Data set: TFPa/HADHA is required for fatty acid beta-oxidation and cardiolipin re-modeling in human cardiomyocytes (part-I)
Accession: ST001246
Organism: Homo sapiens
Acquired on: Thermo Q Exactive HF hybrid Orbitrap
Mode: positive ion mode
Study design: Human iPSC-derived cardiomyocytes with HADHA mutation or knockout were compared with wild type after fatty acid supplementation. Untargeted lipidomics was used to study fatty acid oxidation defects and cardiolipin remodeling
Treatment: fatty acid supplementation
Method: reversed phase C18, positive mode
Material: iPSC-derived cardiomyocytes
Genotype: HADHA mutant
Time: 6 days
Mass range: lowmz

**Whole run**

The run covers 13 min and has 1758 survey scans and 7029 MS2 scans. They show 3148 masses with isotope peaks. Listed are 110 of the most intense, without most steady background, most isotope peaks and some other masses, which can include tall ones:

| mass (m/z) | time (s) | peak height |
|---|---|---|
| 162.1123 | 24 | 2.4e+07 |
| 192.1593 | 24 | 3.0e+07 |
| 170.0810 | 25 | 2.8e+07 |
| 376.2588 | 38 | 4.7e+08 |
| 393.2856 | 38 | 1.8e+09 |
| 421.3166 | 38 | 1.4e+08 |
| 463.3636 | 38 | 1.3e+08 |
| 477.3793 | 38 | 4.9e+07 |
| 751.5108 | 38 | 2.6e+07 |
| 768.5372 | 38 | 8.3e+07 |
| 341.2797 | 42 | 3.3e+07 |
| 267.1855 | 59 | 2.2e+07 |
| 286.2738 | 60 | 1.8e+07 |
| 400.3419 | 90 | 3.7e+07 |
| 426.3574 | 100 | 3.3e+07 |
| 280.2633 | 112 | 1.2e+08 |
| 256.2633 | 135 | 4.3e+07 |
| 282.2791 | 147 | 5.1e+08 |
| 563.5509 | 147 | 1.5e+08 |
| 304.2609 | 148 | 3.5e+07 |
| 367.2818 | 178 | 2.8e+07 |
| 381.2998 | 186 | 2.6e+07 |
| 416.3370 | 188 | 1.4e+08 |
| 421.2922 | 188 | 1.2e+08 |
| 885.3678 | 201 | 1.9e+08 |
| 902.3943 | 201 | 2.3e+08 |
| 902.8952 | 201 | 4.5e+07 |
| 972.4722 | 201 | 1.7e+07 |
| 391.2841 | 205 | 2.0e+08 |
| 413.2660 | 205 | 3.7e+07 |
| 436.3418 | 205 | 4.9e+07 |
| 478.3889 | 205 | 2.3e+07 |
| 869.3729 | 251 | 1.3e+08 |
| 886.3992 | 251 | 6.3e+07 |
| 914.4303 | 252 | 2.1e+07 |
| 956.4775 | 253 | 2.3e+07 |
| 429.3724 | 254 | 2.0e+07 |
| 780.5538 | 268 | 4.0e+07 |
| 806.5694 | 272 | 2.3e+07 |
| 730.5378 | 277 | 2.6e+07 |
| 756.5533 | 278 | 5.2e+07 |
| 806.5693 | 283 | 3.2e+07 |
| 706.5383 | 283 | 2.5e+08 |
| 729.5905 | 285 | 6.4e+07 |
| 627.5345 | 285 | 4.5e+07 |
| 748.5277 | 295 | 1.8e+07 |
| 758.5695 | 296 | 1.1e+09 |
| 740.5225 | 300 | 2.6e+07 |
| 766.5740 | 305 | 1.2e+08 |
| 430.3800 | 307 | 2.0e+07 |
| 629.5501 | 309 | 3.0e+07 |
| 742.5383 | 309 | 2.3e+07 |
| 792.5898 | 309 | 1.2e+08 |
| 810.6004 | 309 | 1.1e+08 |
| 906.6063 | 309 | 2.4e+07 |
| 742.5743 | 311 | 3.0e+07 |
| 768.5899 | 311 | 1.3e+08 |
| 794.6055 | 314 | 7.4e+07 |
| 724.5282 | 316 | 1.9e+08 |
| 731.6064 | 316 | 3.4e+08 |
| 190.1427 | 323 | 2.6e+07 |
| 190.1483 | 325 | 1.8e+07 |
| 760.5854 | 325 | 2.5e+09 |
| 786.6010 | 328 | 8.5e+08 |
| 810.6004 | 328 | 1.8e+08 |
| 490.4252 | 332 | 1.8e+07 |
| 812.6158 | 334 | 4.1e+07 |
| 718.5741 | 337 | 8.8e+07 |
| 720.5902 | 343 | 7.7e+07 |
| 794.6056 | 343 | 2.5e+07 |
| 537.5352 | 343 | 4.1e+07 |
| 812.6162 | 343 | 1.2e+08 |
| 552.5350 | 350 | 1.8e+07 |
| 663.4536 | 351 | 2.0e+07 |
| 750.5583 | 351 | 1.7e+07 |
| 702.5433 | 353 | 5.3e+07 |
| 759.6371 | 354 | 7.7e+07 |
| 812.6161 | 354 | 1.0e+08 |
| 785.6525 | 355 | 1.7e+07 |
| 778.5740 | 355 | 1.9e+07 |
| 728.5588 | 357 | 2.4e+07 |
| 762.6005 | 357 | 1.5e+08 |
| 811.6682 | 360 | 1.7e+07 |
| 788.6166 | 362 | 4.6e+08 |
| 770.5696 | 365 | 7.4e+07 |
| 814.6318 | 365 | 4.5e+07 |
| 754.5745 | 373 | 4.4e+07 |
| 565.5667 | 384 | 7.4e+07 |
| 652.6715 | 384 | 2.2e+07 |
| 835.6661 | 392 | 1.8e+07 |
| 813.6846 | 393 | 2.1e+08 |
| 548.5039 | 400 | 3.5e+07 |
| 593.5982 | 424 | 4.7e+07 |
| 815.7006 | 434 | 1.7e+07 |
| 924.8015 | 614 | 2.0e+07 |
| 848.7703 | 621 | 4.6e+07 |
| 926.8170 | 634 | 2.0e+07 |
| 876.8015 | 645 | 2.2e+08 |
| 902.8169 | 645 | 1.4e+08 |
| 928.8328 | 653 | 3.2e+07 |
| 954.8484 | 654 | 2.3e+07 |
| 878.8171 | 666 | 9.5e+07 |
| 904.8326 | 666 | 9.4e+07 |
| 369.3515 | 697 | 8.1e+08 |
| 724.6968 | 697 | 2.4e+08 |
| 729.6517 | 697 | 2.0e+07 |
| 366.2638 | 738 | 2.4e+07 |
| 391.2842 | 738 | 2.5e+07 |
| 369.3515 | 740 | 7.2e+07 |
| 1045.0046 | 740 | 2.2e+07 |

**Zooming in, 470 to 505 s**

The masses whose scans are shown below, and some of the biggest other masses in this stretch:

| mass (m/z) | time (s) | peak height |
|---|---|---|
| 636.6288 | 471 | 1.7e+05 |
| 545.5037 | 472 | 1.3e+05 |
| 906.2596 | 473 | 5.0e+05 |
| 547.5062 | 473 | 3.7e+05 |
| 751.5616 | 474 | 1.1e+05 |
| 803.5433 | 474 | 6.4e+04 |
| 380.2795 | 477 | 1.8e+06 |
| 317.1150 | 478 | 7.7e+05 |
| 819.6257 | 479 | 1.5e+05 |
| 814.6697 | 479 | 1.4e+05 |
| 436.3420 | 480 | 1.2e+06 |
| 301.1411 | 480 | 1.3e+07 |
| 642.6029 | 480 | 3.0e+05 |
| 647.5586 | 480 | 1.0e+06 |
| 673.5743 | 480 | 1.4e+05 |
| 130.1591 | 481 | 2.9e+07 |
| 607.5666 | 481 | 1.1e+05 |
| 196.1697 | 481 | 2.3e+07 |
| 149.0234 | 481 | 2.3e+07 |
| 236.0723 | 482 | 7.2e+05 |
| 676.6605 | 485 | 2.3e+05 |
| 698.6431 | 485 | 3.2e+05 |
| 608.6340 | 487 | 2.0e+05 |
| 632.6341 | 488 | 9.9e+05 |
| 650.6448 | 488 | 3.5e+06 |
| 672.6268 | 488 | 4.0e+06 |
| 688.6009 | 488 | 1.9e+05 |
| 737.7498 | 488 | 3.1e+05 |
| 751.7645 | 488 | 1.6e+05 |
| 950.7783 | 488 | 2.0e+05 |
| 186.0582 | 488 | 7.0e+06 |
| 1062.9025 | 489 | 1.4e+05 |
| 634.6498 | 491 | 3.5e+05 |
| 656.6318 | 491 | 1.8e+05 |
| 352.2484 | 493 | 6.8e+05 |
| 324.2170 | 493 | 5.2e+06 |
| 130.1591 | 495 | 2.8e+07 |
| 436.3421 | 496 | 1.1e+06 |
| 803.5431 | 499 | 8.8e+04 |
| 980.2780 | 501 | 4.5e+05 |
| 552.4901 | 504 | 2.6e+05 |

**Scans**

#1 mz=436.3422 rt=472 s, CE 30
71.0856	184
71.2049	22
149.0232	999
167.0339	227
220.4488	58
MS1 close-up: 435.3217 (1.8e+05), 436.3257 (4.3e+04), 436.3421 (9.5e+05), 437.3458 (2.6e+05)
C26H46NO4+; most likely C26H42O4 as [M+NH4]+. No structure assigned. Class: Benzene and substituted derivatives.
Candidates for C26H42O4 [M+NH4]+, with the chance of each: Dinonyl phthalate, CCCCCCCCCOC(=O)c1ccccc1C(=O)OCCCCCCCCC: 0.11; Octyl decyl phthalate, CCCCCCCCCCOC(=O)c1ccccc1C(=O)OCCCCCCCC: 0.05; 1-O-heptyl 2-O-undecyl benzene-1,2-dicarboxylate, CCCCCCCCCCCOC(=O)c1ccccc1C(=O)OCCCCCCC: 0.04; bis(2-ethylheptyl) benzene-1,2-dicarboxylate, CCCCCC(CC)COC(=O)c1ccccc1C(=O)OCC(CC)CCCCC: 0.03; none of these: 0.77
Annotated peaks: 71.0856 C5H11+; 149.0232 C8H5O3+; 167.0339 C8H7O4+

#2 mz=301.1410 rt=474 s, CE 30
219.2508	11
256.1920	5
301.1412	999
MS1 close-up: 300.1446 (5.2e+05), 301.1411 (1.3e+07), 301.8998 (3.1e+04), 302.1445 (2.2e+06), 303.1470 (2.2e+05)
Ion formula probably C16H22NaO4+. This scan alone may not settle the call.

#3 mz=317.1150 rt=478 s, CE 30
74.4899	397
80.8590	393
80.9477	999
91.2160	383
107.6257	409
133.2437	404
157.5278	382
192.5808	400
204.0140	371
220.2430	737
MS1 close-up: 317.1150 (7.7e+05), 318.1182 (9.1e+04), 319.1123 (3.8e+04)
The ion is C16H22KO4+. Another ion of the same compound would help confirm this. Much of the strong signal is not assigned to this ion.

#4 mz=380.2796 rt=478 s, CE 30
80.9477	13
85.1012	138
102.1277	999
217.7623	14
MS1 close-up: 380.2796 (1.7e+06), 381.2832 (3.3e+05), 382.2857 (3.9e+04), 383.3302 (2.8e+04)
Ion formula probably C22H38NO4+.
Annotated peaks: 85.1012 C6H13+; 102.1277 C6H16N+

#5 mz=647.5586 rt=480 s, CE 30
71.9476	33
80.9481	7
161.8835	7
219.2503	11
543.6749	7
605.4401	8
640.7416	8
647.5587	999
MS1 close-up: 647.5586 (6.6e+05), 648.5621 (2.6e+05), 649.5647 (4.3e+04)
Reads as inorganic or metal-containing ion.

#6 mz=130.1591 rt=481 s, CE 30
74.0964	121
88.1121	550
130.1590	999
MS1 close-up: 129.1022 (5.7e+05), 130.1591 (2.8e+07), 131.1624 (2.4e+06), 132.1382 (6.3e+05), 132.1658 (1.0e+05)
The ion is C8H20N+. Class: Organonitrogen compounds.
Annotated peaks: 74.0964 C4H12N+ (C4H8 lost); 88.1121 C5H14N+ (C3H6 lost); 130.1590 precursor

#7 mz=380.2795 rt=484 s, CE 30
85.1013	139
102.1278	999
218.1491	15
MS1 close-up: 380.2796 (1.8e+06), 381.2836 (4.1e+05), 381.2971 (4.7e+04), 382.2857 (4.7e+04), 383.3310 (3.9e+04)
The ion is C22H38NO4+.
Annotated peaks: 85.1013 C6H13+; 102.1278 C6H16N+

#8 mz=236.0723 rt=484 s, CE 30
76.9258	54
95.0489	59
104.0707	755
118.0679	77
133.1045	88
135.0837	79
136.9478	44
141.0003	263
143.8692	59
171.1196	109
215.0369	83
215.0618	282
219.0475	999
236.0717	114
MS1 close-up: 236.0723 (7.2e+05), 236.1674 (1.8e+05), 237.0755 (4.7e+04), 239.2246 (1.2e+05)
Low-mass fragments fit 104.0707 C4H10NO2+, 95.0489 C6H7O+.

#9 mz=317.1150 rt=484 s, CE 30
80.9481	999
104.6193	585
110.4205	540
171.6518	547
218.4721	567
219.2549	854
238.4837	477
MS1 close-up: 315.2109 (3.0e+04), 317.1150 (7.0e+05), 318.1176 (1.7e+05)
The ion is C16H22KO4+. Another ion of the same compound would help confirm this. Much of the strong signal is not assigned to this ion.

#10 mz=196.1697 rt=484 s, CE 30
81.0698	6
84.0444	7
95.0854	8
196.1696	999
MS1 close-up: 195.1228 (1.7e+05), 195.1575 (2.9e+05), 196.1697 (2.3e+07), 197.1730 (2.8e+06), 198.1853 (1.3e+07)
The ion is C12H22NO+.
Annotated peaks: 81.0698 C6H9+ (C6H13NO lost); 84.0444 C4H6NO+ (C8H16 lost); 95.0854 C7H11+ (C5H11NO lost); 196.1696 precursor

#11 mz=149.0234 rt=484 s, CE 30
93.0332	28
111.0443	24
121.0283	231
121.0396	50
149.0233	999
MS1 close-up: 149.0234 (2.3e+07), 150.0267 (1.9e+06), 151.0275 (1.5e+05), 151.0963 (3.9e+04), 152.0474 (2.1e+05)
The ion is C8H5O3+.
Annotated peaks: 93.0332 C6H5O+ (C2O2 lost); 121.0283 C7H5O2+ (CO lost); 149.0233 precursor

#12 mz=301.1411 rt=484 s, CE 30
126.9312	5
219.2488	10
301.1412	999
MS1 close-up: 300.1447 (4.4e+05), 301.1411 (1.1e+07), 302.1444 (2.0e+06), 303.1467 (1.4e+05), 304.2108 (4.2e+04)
Ion formula probably C16H22NaO4+. This scan alone may not settle the call.

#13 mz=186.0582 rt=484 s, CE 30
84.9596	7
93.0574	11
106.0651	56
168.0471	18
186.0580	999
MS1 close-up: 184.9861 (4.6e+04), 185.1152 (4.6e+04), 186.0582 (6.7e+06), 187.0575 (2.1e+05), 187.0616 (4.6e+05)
Ion formula probably C8H12NO2S+. The call may need more than this one scan.
Annotated peaks: 93.0574 C6H7N+•; 106.0651 C7H8N+ (CH4O2S lost); 168.0471 C8H10NOS+ (H2O lost); 186.0580 precursor

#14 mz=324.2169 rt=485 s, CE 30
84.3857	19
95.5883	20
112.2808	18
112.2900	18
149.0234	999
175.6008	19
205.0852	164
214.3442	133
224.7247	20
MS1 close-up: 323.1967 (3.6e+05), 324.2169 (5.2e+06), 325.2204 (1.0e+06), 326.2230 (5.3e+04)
C18H30NO4+; most likely C18H26O4 as [M+NH4]+. No structure assigned. Class: Benzene and substituted derivatives.
Candidates for C18H26O4 [M+NH4]+, with the chance of each: 1-O-butyl 2-O-hexyl benzene-1,2-dicarboxylate, CCCCCCOC(=O)c1ccccc1C(=O)OCCCC: 0.18; none of these: 0.82
Annotated peaks: 149.0234 C8H5O3+

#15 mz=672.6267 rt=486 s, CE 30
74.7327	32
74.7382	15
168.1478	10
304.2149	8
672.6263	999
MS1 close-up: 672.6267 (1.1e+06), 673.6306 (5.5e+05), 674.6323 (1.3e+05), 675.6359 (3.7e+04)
The ion is C42H83NNaO3+. Another ion of the same compound would help confirm this.

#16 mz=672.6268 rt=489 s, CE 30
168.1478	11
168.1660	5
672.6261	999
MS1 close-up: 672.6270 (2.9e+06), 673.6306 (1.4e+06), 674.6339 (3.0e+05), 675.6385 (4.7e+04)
The ion is C42H83NNaO3+. Another ion of the same compound would help confirm this.

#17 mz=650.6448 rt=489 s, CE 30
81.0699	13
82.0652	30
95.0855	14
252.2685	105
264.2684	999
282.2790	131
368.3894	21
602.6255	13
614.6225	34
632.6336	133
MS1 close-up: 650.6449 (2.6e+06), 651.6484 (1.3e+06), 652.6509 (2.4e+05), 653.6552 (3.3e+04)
Appears at about the same time as scan 15, and together they fit one molecule, C42H83NO3, as [M+Na]+ there and [M+H]+ here. Fragments are those of a ceramide. Mass fits Cer 18:1;O2/24:0, C42H83NO3, as [M+H]+.
Annotated peaks: 252.2685 C17H34N+; 264.2684 C18H34N+; 282.2790 C18H36NO+; 632.6336 C42H82NO2+ (H2O lost)

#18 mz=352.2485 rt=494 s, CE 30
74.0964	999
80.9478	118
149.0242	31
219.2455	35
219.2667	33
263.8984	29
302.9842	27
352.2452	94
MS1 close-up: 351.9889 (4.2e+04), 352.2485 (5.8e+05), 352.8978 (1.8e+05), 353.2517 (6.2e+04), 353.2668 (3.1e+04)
Ion formula probably C20H34NO4+. This scan alone may not settle the call.
Annotated peaks: 74.0964 C4H12N+; 352.2452 precursor

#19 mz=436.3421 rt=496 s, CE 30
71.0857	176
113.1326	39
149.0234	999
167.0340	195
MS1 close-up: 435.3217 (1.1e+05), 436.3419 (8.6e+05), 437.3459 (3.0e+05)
C26H46NO4+; most likely C26H42O4 as [M+NH4]+. No structure assigned. Class: Benzene and substituted derivatives.
Candidates for C26H42O4 [M+NH4]+, with the chance of each: Dinonyl phthalate, CCCCCCCCCOC(=O)c1ccccc1C(=O)OCCCCCCCCC: 0.11; Octyl decyl phthalate, CCCCCCCCCCOC(=O)c1ccccc1C(=O)OCCCCCCCC: 0.05; 1-O-heptyl 2-O-undecyl benzene-1,2-dicarboxylate, CCCCCCCCCCCOC(=O)c1ccccc1C(=O)OCCCCCCC: 0.04; bis(2-ethylheptyl) benzene-1,2-dicarboxylate, CCCCCC(CC)COC(=O)c1ccccc1C(=O)OCC(CC)CCCCC: 0.03; none of these: 0.77
Annotated peaks: 71.0857 C5H11+; 149.0234 C8H5O3+; 167.0340 C8H7O4+

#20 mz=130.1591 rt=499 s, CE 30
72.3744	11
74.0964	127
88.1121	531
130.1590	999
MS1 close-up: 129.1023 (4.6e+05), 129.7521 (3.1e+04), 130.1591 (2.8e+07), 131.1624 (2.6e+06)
The ion is C8H20N+. Class: Organonitrogen compounds.
Annotated peaks: 74.0964 C4H12N+ (C4H8 lost); 88.1121 C5H14N+ (C3H6 lost); 130.1590 precursor

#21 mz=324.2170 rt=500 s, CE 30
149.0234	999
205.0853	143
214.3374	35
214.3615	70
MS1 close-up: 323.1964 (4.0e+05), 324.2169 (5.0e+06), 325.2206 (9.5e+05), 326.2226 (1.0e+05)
C18H30NO4+; most likely C18H26O4 as [M+NH4]+. No structure assigned. Class: Benzene and substituted derivatives.
Candidates for C18H26O4 [M+NH4]+, with the chance of each: 1-O-butyl 2-O-hexyl benzene-1,2-dicarboxylate, CCCCCCOC(=O)c1ccccc1C(=O)OCCCC: 0.18; none of these: 0.82
Annotated peaks: 149.0234 C8H5O3+

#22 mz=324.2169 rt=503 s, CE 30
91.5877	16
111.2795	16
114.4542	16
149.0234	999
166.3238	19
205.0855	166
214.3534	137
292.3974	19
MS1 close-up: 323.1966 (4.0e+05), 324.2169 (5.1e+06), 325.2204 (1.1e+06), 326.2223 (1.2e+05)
C18H30NO4+; most likely C18H26O4 as [M+NH4]+. No structure assigned. Class: Benzene and substituted derivatives.
Candidates for C18H26O4 [M+NH4]+, with the chance of each: 1-O-butyl 2-O-hexyl benzene-1,2-dicarboxylate, CCCCCCOC(=O)c1ccccc1C(=O)OCCCC: 0.18; none of these: 0.82
Annotated peaks: 149.0234 C8H5O3+

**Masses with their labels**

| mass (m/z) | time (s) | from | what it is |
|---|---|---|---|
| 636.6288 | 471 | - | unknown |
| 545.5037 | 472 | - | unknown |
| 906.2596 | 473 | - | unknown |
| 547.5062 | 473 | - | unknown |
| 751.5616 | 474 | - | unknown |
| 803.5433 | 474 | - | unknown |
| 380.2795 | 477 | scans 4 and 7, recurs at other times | tentatively C22H38NO4+ (perhaps background, or a peak's tail) |
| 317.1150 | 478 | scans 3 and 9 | probably C16H22KO4+ (the spectrum may be mixed) |
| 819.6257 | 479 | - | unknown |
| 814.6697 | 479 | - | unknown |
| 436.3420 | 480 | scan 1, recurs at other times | probably C26H42O4 [M+NH4]+ (perhaps background, or a peak's tail) |
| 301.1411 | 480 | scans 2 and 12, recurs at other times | tentatively C16H22NaO4+ (perhaps background, or a peak's tail) |
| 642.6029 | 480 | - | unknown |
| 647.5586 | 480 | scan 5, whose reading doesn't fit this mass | unknown |
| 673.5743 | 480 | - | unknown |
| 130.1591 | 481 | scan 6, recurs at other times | C8H20N+ (perhaps background, or a peak's tail) |
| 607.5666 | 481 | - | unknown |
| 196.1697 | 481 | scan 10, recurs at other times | C12H22NO+ (perhaps background, or a peak's tail) |
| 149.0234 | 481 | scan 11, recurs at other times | C8H5O3+ (perhaps background, or a peak's tail) |
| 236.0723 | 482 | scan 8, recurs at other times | unknown (perhaps background, or a peak's tail) |
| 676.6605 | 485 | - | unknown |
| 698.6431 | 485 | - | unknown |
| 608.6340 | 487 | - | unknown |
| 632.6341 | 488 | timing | probably [M+H-H2O]+ of the molecule that gives 650.6448 (Cer 18:1;O2/24:0) |
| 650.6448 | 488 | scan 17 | Cer 18:1;O2/24:0, C42H83NO3 [M+H]+ |
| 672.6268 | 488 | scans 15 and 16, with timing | probably [M+Na]+ of the molecule that gives 650.6448 (Cer 18:1;O2/24:0) |
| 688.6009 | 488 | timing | probably [M+K]+ of the molecule that gives 650.6448 (Cer 18:1;O2/24:0) |
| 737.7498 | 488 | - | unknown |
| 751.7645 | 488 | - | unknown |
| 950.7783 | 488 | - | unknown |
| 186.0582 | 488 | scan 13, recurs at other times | tentatively C8H12NO2S+ (perhaps background, or a peak's tail) |
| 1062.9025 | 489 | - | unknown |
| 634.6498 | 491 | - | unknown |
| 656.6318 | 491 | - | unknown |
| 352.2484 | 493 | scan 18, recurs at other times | tentatively C20H34NO4+ (perhaps background, or a peak's tail) |
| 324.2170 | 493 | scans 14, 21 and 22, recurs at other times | probably C18H26O4 [M+NH4]+ (perhaps background, or a peak's tail) |
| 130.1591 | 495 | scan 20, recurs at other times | C8H20N+ (perhaps background, or a peak's tail) |
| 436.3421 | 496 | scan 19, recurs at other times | probably C26H42O4 [M+NH4]+ (perhaps background, or a peak's tail) |
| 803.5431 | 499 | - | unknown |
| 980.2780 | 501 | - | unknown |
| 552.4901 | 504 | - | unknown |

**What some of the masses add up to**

- At 488 s, 4 masses probably come from one molecule, Cer 18:1;O2/24:0 (C42H83NO3): 650.6448 [M+H]+, 672.6268 [M+Na]+, 688.6009 [M+K]+ and 632.6341 [M+H-H2O]+.